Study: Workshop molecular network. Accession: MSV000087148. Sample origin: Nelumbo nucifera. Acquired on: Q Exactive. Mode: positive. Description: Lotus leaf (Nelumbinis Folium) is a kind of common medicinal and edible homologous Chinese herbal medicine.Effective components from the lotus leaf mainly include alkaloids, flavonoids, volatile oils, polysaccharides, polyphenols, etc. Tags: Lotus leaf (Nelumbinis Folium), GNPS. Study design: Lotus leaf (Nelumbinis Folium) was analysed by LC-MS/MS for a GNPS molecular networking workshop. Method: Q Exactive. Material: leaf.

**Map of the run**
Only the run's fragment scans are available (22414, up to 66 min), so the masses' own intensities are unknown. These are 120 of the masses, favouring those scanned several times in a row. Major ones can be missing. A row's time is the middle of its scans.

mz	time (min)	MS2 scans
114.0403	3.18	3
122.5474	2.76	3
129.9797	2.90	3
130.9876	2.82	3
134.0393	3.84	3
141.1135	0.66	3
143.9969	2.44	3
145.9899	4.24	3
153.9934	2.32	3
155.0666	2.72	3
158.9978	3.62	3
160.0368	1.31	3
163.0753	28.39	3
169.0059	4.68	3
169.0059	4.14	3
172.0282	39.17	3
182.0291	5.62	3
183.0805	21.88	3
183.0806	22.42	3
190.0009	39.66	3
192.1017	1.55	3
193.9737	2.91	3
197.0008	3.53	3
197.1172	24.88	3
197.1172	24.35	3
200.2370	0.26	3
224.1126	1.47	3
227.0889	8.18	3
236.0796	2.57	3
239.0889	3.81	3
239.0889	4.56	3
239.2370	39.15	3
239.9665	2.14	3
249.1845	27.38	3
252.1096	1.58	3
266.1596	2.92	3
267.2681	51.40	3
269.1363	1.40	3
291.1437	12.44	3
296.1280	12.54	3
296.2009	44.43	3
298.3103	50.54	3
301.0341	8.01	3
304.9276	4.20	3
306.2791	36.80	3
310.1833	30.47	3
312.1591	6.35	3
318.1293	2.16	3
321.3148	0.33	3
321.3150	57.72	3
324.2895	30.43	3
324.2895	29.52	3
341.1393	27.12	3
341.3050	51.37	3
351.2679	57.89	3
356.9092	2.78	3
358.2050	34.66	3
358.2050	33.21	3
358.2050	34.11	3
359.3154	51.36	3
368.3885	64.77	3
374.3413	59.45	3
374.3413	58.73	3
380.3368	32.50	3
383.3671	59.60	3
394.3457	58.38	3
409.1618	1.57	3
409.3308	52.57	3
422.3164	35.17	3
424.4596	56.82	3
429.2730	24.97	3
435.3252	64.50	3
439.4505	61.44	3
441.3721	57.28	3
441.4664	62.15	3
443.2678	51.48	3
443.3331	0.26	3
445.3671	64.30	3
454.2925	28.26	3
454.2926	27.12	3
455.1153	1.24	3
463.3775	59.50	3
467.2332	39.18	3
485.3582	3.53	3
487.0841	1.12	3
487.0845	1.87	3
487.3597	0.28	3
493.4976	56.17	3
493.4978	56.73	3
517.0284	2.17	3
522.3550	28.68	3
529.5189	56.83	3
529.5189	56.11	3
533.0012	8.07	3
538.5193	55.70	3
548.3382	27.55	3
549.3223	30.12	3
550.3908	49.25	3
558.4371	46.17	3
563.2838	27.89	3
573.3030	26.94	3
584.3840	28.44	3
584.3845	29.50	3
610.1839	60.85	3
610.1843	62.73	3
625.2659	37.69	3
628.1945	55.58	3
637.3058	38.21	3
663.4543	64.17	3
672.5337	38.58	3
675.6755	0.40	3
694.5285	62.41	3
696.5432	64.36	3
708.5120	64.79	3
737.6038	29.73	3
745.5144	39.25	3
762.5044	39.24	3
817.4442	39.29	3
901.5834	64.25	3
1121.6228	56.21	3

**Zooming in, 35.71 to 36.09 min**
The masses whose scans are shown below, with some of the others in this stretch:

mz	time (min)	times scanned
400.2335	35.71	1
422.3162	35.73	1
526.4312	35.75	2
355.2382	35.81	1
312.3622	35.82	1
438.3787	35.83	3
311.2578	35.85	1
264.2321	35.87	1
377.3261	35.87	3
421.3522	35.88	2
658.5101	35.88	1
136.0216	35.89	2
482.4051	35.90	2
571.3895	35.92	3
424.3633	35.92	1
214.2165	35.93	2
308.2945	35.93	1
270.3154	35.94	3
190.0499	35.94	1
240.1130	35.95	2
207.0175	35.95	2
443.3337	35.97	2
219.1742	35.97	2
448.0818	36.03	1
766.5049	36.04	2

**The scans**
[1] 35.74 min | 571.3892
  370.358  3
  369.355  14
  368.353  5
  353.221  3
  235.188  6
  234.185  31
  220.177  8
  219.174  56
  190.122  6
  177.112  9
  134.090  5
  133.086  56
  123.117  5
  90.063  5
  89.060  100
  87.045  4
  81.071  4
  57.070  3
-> Small ions: 133.086 C6H13O3+, 123.117 C9H15+, 89.060 C4H9O2+.

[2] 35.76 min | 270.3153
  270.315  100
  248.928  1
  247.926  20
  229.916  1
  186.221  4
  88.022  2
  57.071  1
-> Composition C18H40N+; not identified further.

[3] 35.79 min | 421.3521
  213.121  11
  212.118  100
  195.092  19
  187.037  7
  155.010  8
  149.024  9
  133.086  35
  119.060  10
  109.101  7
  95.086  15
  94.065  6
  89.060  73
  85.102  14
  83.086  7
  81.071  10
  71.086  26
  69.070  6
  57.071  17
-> Likely formula C23H48O6 ([M+H]+, ion C23H49O6+). A better scan would help confirm this.
Annotated peaks: 57.071 C4H9+; 69.070 C5H9+; 71.086 C5H11+; 81.071 C6H9+; 83.086 C6H11+; 85.102 C6H13+; 95.086 C7H11+; 109.101 C8H13+
Possible structures for C23H48O6 [M+H]+ (probability): 2-[2-[2-[2-(2-tridecoxyethoxy)ethoxy]ethoxy]ethoxy]ethanol, CCCCCCCCCCCCCOCCOCCOCCOCCOCCO: 26%; CCCCCCCC(CCCCC)OCCOCCOCCOCCOCCO: 3%; CCCCCCCCC(CCCC)OCCOCCOCCOCCOCCO: 3%; none of these: 68%

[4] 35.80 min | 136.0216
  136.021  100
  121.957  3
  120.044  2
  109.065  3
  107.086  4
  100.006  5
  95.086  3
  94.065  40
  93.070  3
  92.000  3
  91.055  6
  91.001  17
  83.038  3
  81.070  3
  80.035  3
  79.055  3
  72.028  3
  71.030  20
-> Tentative composition C7H6NS+. This spectrum alone may not be enough to confirm it.

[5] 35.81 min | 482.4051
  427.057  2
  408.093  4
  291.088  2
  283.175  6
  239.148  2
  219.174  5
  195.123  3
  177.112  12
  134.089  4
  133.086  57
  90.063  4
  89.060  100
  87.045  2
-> Likely formula C25H52O7 ([M+NH4]+, ion C25H56NO7+). Likely class: Organooxygen compounds.
Annotated peaks: 219.174 C15H23O+; 283.175 C12H27O7+
Possible structures for C25H52O7 [M+NH4]+ (probability): CCCCCCCCCCCCCOCCOCCOCCOCCOCCOCCO: 15%; CCCCCCCCCCCC(C)OCCOCCOCCOCCOCCOCCO (in silico): 8%; none of these: 77%

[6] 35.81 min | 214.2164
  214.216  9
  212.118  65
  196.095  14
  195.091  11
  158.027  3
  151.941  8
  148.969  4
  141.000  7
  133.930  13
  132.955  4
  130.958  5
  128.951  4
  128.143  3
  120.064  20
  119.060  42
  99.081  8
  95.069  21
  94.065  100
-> Tentative composition C13H28NO+.

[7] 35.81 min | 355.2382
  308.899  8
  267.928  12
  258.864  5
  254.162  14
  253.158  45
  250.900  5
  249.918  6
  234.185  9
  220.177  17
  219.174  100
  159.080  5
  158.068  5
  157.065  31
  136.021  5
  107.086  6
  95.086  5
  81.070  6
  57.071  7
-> Small ions: 157.065 C11H9O+, 107.086 C8H11+, 95.086 C7H11+, 81.070 C6H9+.

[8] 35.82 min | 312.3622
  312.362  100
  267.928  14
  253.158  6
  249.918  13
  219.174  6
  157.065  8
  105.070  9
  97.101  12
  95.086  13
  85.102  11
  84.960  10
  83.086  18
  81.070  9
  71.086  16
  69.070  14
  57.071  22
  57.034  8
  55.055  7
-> Likely formula C21H42 ([M+NH4]+, ion C21H46N+).

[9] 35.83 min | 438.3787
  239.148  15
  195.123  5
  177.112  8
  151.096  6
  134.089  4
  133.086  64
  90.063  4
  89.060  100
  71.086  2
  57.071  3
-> Likely formula C23H48O6 ([M+NH4]+, ion C23H52NO6+). Likely class: Organooxygen compounds.
Annotated peaks: 151.096 C6H15O4+; 195.123 C8H19O5+; 239.148 C10H23O6+
Possible structures for C23H48O6 [M+NH4]+ (probability): 2-[2-[2-[2-(2-tridecoxyethoxy)ethoxy]ethoxy]ethoxy]ethanol, CCCCCCCCCCCCCOCCOCCOCCOCCOCCO: 13%; CCCCCCCCCCCC(C)OCCOCCOCCOCCOCCO (in silico): 8%; CCCCCCCC(CCCCC)OCCOCCOCCOCCOCCO: 3%; none of these: 76%

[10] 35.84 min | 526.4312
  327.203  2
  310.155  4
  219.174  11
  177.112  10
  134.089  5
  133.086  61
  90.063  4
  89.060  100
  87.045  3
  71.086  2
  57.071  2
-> Likely formula C27H56O8 ([M+NH4]+, ion C27H60NO8+). Likely class: Organooxygen compounds.
Annotated peaks: 219.174 C15H23O+
Possible structures for C27H56O8 [M+NH4]+ (probability): CCCCCCCCCCCCCOCCOCCOCCOCCOCCOCCOCCO: 19%; CCCCCCCCCCCC(C)OCCOCCOCCOCCOCCOCCOCCO (in silico): 10%; none of these: 71%

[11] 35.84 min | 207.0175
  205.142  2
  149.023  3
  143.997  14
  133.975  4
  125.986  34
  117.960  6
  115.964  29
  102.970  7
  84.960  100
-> Likely inorganic or metal-containing ion.

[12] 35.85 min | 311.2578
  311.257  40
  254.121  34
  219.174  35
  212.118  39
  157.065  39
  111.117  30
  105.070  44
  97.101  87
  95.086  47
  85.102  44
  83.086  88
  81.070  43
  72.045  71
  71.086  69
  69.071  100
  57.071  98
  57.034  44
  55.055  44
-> Tentatively the lipid MG 16:1 (C19H36O4, [M+H-H2O]+).
Annotated peaks: 55.055 C4H7+; 57.034 C3H5O+; 57.071 C4H9+; 69.071 C5H9+; 71.086 C5H11+; 81.070 C6H9+; 83.086 C6H11+; 85.102 C6H13+; 95.086 C7H11+; 97.101 C7H13+; 105.070 C8H9+; 111.117 C8H15+; 311.257 precursor

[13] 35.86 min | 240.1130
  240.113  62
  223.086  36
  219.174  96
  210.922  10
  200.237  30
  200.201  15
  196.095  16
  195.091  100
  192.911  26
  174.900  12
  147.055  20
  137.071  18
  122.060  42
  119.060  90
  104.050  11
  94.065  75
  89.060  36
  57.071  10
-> Likely formula C14H13N3O ([M+H]+, ion C14H14N3O+).
Annotated peaks: 57.071 C4H9+; 94.065 C6H8N+; 104.050 C7H6N+; 119.060 C7H7N2+; 122.060 C7H8NO+; 137.071 C7H9N2O+; 147.055 C8H7N2O+ (loss of C6H7N); 195.091 C13H11N2+ (loss of CH3NO); 223.086 C14H11N2O+ (loss of NH3); 240.113 precursor

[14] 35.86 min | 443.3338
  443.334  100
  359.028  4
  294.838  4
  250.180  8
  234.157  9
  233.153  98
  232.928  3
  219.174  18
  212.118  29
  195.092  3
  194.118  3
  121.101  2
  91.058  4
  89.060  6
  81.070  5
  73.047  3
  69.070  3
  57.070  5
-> Composition C23H48NaO6+; not identified further. This ion alone may not settle the call.

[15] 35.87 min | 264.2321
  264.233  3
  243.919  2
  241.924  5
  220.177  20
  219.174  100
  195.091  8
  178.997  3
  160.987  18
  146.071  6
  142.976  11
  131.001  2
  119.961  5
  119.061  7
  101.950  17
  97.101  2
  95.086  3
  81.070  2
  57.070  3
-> Composition C17H30NO+; not identified further. Likely class: Benzene and substituted derivatives.
Annotated peaks: 219.174 C15H23O+ (loss of C2H7N); 264.233 precursor

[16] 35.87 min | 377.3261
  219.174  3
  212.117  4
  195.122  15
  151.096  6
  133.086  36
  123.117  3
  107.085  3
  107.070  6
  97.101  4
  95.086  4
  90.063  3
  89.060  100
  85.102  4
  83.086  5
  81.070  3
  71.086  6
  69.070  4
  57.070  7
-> Likely formula C21H44O5 ([M+H]+, ion C21H45O5+). Likely class: Organooxygen compounds.
Annotated peaks: 57.070 C4H9+; 71.086 C5H11+; 83.086 C6H11+; 97.101 C7H13+; 107.070 C4H11O3+; 151.096 C6H15O4+; 195.122 C8H19O5+
Possible structures for C21H44O5 [M+H]+ (probability): 2-[2-[2-(2-tridecoxyethoxy)ethoxy]ethoxy]ethanol, CCCCCCCCCCCCCOCCOCCOCCOCCO: 54%; none of these: 46%

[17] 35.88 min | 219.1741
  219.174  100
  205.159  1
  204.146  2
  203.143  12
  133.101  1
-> Likely formula C15H22O ([M+H]+, ion C15H23O+).
Annotated peaks: 133.101 C10H13+ (loss of C5H10O); 203.143 C14H19O+ (loss of CH4); 205.159 C14H21O+ (loss of CH2); 219.174 precursor
Possible structures for C15H22O [M+H]+ (probability): 3,4,4a,8,8-pentamethyl-6,7-dihydro-5H-naphthalen-2-one, CC1=C(C)C2(C)CCCC(C)(C)C2=CC1=O: 6%; CC=CC1CC=C2C(CCC(C)C2C=O)C1: 5%; C=C(C)C1CC2(C)C(=CCCC2C)C2OC12 (in silico): 4%; none of these: 85%

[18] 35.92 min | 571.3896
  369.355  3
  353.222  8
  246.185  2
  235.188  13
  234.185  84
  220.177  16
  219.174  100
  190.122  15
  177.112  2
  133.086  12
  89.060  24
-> Small ions: 133.086 C6H13O3+, 89.060 C4H9O2+.

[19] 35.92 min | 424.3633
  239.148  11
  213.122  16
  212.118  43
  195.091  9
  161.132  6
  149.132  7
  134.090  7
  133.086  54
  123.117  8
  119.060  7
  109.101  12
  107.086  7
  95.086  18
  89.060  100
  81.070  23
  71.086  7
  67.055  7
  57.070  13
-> Tentative composition C22H50NO6+. This spectrum alone may not be enough to confirm it.
Annotated peaks: 57.070 C4H9+; 67.055 C5H7+; 71.086 C5H11+; 81.070 C6H9+; 95.086 C7H11+; 107.086 C8H11+; 109.101 C8H13+; 123.117 C9H15+; 149.132 C11H17+; 161.132 C12H17+

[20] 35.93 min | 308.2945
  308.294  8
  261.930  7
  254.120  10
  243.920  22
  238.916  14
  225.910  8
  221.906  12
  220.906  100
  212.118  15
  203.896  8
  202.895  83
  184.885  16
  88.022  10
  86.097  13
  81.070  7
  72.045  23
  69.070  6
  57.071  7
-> Tentative composition C20H38NO+. This spectrum alone may not be enough to confirm it. Much of the strong signal is not assigned to this ion.

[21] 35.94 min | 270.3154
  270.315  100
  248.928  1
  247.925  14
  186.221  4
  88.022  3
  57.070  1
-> Composition C18H40N+; not identified further.

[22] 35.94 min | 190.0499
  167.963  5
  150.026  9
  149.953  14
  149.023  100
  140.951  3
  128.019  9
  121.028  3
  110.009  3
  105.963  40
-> Tentative composition C10H8NO3+.
Annotated peaks: 149.023 C8H5O3+ (loss of C2H3N)

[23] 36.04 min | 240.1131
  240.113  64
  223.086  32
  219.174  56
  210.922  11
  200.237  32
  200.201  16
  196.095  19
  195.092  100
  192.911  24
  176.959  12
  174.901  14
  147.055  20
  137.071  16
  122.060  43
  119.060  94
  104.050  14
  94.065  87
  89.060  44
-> Likely formula C14H13N3O ([M+H]+, ion C14H14N3O+).
Annotated peaks: 94.065 C6H8N+; 104.050 C7H6N+; 119.060 C7H7N2+; 122.060 C7H8NO+; 137.071 C7H9N2O+; 147.055 C8H7N2O+ (loss of C6H7N); 195.092 C13H11N2+ (loss of CH3NO); 223.086 C14H11N2O+ (loss of NH3); 240.113 precursor

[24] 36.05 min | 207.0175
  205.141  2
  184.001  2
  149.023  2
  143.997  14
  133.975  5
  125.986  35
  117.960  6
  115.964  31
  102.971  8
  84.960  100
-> Likely inorganic or metal-containing ion.

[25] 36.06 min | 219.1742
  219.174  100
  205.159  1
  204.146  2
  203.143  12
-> Likely formula C15H22O ([M+H]+, ion C15H23O+).
Annotated peaks: 203.143 C14H19O+ (loss of CH4); 205.159 C14H21O+ (loss of CH2); 219.174 precursor

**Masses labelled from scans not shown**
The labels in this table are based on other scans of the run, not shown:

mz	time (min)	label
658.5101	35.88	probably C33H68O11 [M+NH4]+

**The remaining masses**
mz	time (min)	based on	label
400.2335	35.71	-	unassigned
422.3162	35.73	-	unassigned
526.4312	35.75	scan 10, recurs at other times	probably C27H56O8 [M+NH4]+ (perhaps background, or a peak's tail)
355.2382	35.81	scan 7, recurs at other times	unassigned (perhaps background, or a peak's tail)
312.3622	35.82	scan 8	probably C21H42 [M+NH4]+
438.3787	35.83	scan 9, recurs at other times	probably C23H48O6 [M+NH4]+ (perhaps background, or a peak's tail)
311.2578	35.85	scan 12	tentatively MG 16:1, C19H36O4 [M+H-H2O]+
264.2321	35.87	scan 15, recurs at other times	C17H30NO+ (perhaps background, or a peak's tail)
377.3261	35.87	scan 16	probably C21H44O5 [M+H]+
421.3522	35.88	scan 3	probably C23H48O6 [M+H]+
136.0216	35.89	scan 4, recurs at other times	tentatively C7H6NS+ (perhaps background, or a peak's tail)
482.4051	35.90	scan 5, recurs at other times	probably C25H52O7 [M+NH4]+ (perhaps background, or a peak's tail)
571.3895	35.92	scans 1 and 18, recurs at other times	unassigned (perhaps background, or a peak's tail)
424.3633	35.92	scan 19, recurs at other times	tentatively C22H50NO6+ (perhaps background, or a peak's tail)
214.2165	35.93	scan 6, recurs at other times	tentatively C13H28NO+ (perhaps background, or a peak's tail)
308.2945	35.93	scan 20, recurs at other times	tentatively C20H38NO+ (the spectrum may be mixed) (perhaps background, or a peak's tail)
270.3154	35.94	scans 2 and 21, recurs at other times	probably C18H40N+ (perhaps background, or a peak's tail)
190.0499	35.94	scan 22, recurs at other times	tentatively C10H8NO3+ (perhaps background, or a peak's tail)
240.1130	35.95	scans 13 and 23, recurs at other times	probably C14H13N3O [M+H]+ (perhaps background, or a peak's tail)
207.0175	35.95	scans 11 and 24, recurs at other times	probably an inorganic or metal-containing ion (perhaps background, or a peak's tail)
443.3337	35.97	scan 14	probably C23H48NaO6+
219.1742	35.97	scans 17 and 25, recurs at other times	probably C15H22O [M+H]+ (perhaps background, or a peak's tail)
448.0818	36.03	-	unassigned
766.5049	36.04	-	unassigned